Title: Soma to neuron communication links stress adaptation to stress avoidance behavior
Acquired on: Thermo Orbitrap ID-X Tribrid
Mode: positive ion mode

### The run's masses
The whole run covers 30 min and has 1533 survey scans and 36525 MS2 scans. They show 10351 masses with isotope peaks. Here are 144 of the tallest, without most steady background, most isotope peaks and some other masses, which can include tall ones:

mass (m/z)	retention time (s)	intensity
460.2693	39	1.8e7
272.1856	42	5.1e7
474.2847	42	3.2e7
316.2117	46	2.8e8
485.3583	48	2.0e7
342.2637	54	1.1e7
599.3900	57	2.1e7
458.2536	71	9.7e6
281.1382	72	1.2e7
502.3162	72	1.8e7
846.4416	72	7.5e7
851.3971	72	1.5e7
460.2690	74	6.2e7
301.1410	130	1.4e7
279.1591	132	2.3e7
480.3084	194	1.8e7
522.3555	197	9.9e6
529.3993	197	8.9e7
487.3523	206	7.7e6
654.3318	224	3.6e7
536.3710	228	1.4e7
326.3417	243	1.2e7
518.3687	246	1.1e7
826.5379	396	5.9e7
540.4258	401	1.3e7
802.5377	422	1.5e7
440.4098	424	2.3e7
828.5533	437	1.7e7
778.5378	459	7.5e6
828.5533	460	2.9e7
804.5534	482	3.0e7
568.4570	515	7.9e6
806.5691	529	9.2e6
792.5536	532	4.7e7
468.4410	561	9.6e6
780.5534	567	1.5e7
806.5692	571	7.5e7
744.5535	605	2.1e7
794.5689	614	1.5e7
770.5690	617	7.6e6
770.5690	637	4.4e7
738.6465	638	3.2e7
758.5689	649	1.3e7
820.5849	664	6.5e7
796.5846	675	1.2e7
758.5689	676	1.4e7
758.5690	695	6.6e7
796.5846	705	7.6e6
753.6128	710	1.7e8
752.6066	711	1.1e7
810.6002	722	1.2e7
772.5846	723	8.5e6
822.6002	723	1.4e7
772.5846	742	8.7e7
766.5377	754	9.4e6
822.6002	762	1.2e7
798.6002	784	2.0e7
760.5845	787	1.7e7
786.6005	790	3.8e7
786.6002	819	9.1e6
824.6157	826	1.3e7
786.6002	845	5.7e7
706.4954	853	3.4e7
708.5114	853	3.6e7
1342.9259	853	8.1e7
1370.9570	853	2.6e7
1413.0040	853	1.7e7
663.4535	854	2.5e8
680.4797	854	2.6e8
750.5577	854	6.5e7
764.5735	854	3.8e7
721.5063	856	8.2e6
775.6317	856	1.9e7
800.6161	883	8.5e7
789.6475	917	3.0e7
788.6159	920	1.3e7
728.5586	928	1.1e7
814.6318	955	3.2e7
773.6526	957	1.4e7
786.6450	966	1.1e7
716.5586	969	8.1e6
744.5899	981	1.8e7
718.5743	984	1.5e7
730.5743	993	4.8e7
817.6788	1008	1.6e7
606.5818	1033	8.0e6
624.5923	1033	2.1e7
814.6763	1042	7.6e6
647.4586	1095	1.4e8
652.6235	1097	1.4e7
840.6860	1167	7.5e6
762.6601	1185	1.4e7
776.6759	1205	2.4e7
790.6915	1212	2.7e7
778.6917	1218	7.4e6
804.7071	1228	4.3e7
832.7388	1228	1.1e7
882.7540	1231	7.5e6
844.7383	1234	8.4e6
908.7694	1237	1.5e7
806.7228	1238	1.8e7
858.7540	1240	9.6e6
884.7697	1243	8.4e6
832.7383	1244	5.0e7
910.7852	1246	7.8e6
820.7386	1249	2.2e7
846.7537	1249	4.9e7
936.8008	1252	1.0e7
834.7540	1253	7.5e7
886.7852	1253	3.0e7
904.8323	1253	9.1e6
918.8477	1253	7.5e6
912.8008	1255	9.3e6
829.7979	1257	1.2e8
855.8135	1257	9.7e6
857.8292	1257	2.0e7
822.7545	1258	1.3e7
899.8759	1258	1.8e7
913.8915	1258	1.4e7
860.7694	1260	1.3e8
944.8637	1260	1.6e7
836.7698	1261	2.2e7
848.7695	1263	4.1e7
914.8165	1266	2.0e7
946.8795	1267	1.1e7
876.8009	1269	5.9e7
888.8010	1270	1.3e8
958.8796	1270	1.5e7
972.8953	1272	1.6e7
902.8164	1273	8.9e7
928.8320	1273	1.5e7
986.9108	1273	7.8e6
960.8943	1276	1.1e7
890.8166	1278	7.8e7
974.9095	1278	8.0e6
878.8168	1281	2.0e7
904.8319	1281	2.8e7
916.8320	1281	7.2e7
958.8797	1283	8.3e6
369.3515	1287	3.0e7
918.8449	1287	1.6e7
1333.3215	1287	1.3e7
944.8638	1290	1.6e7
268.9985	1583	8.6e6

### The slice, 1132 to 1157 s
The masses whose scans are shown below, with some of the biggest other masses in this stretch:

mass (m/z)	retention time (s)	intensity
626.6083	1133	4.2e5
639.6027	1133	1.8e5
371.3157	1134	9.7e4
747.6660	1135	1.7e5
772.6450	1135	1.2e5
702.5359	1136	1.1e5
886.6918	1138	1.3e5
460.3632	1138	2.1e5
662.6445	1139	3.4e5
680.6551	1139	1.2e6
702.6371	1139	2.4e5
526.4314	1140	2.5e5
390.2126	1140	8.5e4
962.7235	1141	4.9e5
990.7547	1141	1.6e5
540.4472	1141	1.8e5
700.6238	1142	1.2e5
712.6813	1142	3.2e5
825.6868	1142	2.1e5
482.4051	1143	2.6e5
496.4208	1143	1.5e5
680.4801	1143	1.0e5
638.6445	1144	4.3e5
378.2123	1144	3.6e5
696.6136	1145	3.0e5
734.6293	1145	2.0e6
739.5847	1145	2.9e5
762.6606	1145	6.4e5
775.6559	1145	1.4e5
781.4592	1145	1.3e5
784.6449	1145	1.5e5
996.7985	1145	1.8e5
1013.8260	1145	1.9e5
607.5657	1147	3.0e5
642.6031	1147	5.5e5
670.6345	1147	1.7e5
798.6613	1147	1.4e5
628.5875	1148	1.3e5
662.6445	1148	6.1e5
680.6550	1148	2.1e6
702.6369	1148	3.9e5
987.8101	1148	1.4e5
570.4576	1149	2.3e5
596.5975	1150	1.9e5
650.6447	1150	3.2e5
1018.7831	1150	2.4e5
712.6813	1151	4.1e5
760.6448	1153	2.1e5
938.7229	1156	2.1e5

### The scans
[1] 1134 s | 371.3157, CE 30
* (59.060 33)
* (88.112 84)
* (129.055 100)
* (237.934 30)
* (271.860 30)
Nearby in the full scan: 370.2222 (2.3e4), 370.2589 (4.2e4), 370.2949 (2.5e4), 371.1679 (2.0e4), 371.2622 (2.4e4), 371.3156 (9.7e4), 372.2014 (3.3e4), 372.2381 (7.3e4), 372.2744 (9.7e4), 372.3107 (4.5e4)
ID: Ion formula C22H43O4+; adduct and structure open. A better scan would help confirm this. Much of the strong signal is not assigned to this ion. The spectrum may be mixed.

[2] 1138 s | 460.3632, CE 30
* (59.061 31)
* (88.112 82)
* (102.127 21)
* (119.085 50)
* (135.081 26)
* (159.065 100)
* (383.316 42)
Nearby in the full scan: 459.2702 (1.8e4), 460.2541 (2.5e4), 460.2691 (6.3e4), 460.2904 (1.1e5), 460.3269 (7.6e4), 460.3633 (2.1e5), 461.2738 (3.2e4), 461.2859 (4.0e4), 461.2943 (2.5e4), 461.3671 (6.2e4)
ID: Ion formula C25H50NO6+; adduct and structure open. (p = 0.96).
Peak formulas, by exact mass: 159.065 = C7H11O4+; 135.081 = C9H11O+; 119.085 = C9H11+

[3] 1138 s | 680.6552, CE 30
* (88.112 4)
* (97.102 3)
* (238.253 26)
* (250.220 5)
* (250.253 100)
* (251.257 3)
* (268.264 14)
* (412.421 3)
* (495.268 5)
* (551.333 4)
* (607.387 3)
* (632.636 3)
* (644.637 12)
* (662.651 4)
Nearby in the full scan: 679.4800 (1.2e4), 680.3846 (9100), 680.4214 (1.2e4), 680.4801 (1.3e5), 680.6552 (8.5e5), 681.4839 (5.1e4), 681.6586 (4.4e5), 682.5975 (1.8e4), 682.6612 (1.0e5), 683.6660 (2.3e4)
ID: C43H86NO4+; most likely C43H85NO4 as [M+H]+. No structure assigned. (p = 0.99).
Peak formulas, by exact mass: 268.264 = C17H34NO+; 250.253 = C17H32N+; 238.253 = C16H32N+

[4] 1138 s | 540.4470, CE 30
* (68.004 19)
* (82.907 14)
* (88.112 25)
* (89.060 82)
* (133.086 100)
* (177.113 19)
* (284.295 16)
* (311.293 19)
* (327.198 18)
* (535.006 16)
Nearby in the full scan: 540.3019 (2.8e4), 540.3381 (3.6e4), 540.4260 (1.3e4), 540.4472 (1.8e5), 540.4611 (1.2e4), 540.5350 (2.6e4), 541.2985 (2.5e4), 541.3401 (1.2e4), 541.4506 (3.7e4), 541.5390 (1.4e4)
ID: Ion formula C28H62NO8+; adduct and structure open. (p = 0.99). Class: Organooxygen compounds.
Peak formulas, by exact mass: 284.295 = C18H38NO+

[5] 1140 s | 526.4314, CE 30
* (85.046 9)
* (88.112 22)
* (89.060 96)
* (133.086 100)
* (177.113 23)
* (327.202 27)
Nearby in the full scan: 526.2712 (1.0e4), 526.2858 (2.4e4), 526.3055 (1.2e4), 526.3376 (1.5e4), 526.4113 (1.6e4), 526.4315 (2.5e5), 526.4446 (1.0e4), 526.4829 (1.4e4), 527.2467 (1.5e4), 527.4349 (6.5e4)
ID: Ion formula C27H60NO8+; adduct and structure open. (p = 0.99). Class: Organooxygen compounds.
Peak formulas, by exact mass: 327.202 = C14H31O8+

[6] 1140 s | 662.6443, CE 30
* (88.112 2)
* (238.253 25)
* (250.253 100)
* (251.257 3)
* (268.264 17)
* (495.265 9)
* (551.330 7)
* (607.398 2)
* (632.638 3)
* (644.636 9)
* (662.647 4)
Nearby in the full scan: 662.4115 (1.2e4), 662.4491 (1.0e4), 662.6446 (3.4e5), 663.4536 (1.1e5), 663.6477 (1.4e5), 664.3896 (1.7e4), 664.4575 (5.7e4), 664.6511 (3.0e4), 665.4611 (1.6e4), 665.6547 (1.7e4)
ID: Appears at about the same time as scan 3, and the two masses fit one molecule, C43H85NO4, as [M+H]+ there and [M+H-H2O]+ here. The ion is then C43H84NO3+.
Peak formulas, by exact mass: 662.647 = C43H84NO3+ precursor; 268.264 = C17H34NO+; 250.253 = C17H32N+; 238.253 = C16H32N+

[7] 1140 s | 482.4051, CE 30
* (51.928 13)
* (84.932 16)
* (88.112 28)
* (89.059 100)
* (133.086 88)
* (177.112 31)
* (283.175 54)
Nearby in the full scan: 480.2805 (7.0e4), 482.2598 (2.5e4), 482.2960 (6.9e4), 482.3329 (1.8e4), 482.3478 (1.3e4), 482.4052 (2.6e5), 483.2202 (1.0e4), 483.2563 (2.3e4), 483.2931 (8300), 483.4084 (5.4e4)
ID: Ion formula C25H56NO7+; adduct and structure open. (p = 0.98).
Peak formulas, by exact mass: 283.175 = C12H27O7+

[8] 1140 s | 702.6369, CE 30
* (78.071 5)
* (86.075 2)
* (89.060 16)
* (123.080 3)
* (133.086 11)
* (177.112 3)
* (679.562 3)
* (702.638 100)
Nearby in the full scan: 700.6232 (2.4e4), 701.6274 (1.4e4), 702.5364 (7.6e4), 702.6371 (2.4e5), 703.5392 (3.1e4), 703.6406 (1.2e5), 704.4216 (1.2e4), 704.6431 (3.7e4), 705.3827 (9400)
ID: Appears at about the same time as scan 3, and together they fit one molecule, C43H85NO4, as [M+H]+ there and [M+Na]+ here. Probably Cer 43:1;O3, C43H85NO4, as [M+Na]+. Another ion of the same compound would help confirm this. (p = 0.80).
Peak formulas, by exact mass: 702.638 = C43H85NNaO4+ precursor; 123.080 = C8H11O+

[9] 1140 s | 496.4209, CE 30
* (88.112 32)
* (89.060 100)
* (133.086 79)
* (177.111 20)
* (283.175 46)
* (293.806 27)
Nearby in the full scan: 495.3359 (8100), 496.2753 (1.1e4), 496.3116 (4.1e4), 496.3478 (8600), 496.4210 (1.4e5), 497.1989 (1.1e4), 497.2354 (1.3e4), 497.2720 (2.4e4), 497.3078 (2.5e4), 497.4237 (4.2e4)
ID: Ion formula C26H58NO7+; adduct and structure open. (p = 0.92).
Peak formulas, by exact mass: 283.175 = C12H27O7+

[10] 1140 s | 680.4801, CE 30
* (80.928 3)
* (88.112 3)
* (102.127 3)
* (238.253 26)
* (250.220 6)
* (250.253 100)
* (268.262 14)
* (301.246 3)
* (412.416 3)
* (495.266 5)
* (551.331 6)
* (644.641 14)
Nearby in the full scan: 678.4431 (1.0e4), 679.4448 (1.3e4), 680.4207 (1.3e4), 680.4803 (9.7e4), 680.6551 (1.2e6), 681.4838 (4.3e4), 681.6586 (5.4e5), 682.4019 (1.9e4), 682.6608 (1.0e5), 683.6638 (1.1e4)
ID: Ion formula C42H67NO4P+; adduct and structure open. Another ion of the same compound would help confirm this. (p = 0.96).
Peak formulas, by exact mass: 495.266 = C30H40O4P+; 268.262 = C17H34NO+; 250.253 = C17H32N+; 238.253 = C16H32N+

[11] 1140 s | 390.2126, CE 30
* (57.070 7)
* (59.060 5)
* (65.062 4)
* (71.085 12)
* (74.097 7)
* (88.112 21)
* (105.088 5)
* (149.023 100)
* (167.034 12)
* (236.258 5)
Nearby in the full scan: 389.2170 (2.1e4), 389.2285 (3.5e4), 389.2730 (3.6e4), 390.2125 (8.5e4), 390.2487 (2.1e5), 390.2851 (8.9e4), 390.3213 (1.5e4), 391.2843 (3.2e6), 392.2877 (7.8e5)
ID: Best ion formula, uncertain: C18H32NO8+. The call may need more than this one scan. (p = 0.58) The spectrum may be mixed.
Peak formulas, by exact mass: 167.034 = C8H7O4+; 149.023 = C8H5O3+; 71.085 = C5H11+; 57.070 = C4H9+

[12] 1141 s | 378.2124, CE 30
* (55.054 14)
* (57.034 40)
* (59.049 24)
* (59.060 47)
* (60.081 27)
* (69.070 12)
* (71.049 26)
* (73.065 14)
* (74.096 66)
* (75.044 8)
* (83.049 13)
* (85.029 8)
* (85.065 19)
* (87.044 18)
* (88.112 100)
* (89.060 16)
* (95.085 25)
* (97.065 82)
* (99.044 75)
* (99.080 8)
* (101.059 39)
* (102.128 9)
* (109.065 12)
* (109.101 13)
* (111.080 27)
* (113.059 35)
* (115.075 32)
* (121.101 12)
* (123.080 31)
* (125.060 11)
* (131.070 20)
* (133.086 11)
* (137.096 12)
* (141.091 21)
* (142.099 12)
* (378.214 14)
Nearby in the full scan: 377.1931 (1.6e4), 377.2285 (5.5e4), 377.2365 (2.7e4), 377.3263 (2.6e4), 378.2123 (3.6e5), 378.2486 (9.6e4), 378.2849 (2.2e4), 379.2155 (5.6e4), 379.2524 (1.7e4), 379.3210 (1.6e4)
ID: Ion formula C17H32NO8+; adduct and structure open. (p = 0.96).
Peak formulas, by exact mass: 378.214 = C17H32NO8+ precursor; 141.091 = C8H13O2+; 137.096 = C9H13O+; 133.086 = C6H13O3+; 131.070 = C6H11O3+; 125.060 = C7H9O2+; 123.080 = C8H11O+; 121.101 = C9H13+; 115.075 = C6H11O2+; 113.059 = C6H9O2+; 111.080 = C7H11O+; 109.101 = C8H13+; 109.065 = C7H9O+; 101.059 = C5H9O2+; 99.080 = C6H11O+; 99.044 = C5H7O2+; 97.065 = C6H9O+; 95.085 = C7H11+; 89.060 = C4H9O2+; 87.044 = C4H7O2+; 85.065 = C5H9O+; 85.029 = C4H5O2+; 83.049 = C5H7O+; 75.044 = C3H7O2+; 73.065 = C4H9O+; 71.049 = C4H7O+; 69.070 = C5H9+; 59.049 = C3H7O+; 57.034 = C3H5O+; 55.054 = C4H7+

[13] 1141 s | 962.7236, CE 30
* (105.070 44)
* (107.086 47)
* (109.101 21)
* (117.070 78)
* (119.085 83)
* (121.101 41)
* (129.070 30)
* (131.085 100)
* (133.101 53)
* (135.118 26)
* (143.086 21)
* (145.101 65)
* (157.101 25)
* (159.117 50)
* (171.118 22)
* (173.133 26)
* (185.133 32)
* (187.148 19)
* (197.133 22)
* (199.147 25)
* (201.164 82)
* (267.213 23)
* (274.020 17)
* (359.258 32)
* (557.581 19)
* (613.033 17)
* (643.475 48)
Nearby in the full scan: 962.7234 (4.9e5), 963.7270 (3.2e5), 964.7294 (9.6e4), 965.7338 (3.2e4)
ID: Ion formula C63H96NO6+; adduct and structure open. (p = 0.99).
Peak formulas, by exact mass: 643.475 = C46H61NO+•; 359.258 = C23H35O3+; 201.164 = C15H21+; 199.147 = C15H19+; 187.148 = C14H19+; 185.133 = C14H17+; 173.133 = C13H17+; 159.117 = C12H15+; 157.101 = C12H13+; 145.101 = C11H13+; 143.086 = C11H11+; 133.101 = C10H13+; 131.085 = C10H11+; 129.070 = C10H9+; 121.101 = C9H13+; 119.085 = C9H11+; 117.070 = C9H9+; 109.101 = C8H13+; 107.086 = C8H11+; 105.070 = C8H9+

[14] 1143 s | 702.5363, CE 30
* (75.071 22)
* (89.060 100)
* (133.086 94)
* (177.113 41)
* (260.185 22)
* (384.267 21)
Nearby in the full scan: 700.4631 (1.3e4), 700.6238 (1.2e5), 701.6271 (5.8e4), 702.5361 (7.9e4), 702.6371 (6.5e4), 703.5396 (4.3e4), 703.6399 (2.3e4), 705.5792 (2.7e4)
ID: Ion formula C35H76NO12+; adduct and structure open. (p = 0.98).
Peak formulas, by exact mass: 260.185 = C13H26NO4+; 177.113 = C8H17O4+; 133.086 = C6H13O3+; 89.060 = C4H9O2+

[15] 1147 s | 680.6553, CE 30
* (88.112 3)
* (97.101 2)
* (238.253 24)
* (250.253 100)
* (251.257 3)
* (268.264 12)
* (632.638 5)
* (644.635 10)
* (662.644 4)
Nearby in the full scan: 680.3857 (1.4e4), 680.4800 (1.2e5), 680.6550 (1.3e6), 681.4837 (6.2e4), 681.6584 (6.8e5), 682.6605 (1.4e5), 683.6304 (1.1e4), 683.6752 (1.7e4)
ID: C43H86NO4+; most likely C43H85NO4 as [M+H]+. No structure assigned. (p = 0.99).
Peak formulas, by exact mass: 644.635 = C43H82NO2+ loss of 2 H2O; 268.264 = C17H34NO+; 250.253 = C17H32N+; 238.253 = C16H32N+

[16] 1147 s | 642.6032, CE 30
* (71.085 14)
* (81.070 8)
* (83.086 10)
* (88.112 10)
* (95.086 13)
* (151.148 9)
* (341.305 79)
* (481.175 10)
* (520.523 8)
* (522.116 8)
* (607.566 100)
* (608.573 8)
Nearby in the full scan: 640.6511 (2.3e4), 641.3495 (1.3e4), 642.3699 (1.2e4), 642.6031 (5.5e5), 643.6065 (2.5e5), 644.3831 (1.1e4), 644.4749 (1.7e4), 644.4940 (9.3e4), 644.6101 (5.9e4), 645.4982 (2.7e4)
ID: Ion formula C39H80NO5+; adduct and structure open. (p = 1.00).
Peak formulas, by exact mass: 607.566 = C39H75O4+ loss of H2O + NH3; 341.305 = C21H41O3+; 151.148 = C11H19+; 95.086 = C7H11+; 83.086 = C6H11+; 81.070 = C6H9+; 71.085 = C5H11+

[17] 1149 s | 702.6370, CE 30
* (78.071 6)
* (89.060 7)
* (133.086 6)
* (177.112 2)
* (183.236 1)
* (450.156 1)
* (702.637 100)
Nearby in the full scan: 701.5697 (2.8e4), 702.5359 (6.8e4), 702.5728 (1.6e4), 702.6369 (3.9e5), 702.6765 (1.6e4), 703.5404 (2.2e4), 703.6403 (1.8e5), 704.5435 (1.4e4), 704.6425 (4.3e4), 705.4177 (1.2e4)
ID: Comes out with scan 15, and the two masses fit one molecule, C43H85NO4, as [M+H]+ there and [M+Na]+ here. Probably Cer 43:1;O3, C43H85NO4, as [M+Na]+. Another ion of the same compound would help confirm this. (p = 0.90)

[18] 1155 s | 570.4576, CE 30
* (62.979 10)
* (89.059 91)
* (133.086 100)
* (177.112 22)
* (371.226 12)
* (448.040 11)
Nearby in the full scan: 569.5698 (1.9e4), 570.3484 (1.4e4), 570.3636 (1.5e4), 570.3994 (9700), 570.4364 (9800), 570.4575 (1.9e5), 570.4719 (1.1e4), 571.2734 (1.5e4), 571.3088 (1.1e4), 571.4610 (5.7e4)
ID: C29H64NO9+; most likely C29H60O9 as [M+NH4]+. No structure assigned. (p = 0.95).
Peak formulas, by exact mass: 371.226 = C16H35O9+; 177.112 = C8H17O4+; 133.086 = C6H13O3+; 89.059 = C4H9O2+
Candidates for C29H60O9 [M+NH4]+, with the chance of each: CCCCCCCCCCCC(C)OCCOCCOCCOCCOCCOCCOCCOCCO 26%; CCCCCCCCCCCCCOCCOCCOCCOCCOCCOCCOCCOCCO 14%; CCCCCCCCCCC(CC)OCCOCCOCCOCCOCCOCCOCCOCCO (in silico) 4%; CCCCCCC(CCCCCC)OCCOCCOCCOCCOCCOCCOCCOCCO (in silico) 3%; other 53%

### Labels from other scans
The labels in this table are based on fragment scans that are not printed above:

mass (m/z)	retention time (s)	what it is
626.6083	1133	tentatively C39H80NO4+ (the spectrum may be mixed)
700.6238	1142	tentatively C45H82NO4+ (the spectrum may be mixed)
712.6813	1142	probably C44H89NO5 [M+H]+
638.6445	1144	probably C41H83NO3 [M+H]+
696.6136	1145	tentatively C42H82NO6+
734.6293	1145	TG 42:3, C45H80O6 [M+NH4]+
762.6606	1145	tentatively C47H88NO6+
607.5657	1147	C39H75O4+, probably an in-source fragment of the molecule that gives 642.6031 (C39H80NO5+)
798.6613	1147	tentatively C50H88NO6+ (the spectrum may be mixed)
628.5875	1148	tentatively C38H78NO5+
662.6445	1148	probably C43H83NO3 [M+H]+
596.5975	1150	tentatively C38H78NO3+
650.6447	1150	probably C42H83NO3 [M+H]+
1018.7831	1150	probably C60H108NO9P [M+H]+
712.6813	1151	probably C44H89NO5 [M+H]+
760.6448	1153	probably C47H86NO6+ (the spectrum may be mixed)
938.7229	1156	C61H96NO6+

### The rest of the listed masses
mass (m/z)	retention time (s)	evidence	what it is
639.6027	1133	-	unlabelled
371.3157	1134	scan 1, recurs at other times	probably C22H43O4+ (the spectrum may be mixed) (perhaps background, or a peak's tail)
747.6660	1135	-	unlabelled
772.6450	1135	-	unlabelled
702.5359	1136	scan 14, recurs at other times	C35H76NO12+ (perhaps background, or a peak's tail)
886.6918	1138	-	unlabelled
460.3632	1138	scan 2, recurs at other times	C25H50NO6+ (perhaps background, or a peak's tail)
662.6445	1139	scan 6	probably C43H83NO3 [M+H]+
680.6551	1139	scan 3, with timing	probably [M+H]+ of the molecule that gives 702.6371 (likely Cer 43:1;O3)
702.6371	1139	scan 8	likely Cer 43:1;O3, C43H85NO4 [M+Na]+
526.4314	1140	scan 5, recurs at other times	C27H60NO8+ (perhaps background, or a peak's tail)
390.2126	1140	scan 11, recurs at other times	tentatively C18H32NO8+ (the spectrum may be mixed) (perhaps background, or a peak's tail)
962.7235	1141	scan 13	C63H96NO6+
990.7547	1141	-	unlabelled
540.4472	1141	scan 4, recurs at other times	C28H62NO8+ (perhaps background, or a peak's tail)
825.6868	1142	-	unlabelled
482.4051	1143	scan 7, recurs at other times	C25H56NO7+ (perhaps background, or a peak's tail)
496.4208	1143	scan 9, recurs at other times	C26H58NO7+ (perhaps background, or a peak's tail)
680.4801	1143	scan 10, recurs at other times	probably C42H67NO4P+ (perhaps background, or a peak's tail)
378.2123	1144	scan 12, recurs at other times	C17H32NO8+ (perhaps background, or a peak's tail)
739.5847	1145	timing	probably [M+Na]+ of the molecule that gives 734.6293 (TG 42:3)
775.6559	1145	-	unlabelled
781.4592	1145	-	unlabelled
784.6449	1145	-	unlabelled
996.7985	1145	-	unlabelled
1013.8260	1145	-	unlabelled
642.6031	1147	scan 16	C39H80NO5+
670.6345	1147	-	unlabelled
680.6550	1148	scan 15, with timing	probably [M+H]+ of the molecule that gives 702.6369 (likely Cer 43:1;O3)
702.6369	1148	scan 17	likely Cer 43:1;O3, C43H85NO4 [M+Na]+
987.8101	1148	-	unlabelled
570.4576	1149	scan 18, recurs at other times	probably C29H60O9 [M+NH4]+ (perhaps background, or a peak's tail)

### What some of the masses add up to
- At 1139 s, 2 masses probably come from one molecule, likely Cer 43:1;O3 (C43H85NO4): 702.6371 [M+Na]+ and 680.6551 [M+H]+.
- At 1145 s, 2 masses probably come from one molecule, TG 42:3 (C45H80O6): 734.6293 [M+NH4]+ and 739.5847 [M+Na]+.
- At 1148 s, 2 masses probably come from one molecule, likely Cer 43:1;O3 (C43H85NO4): 702.6369 [M+Na]+ and 680.6550 [M+H]+.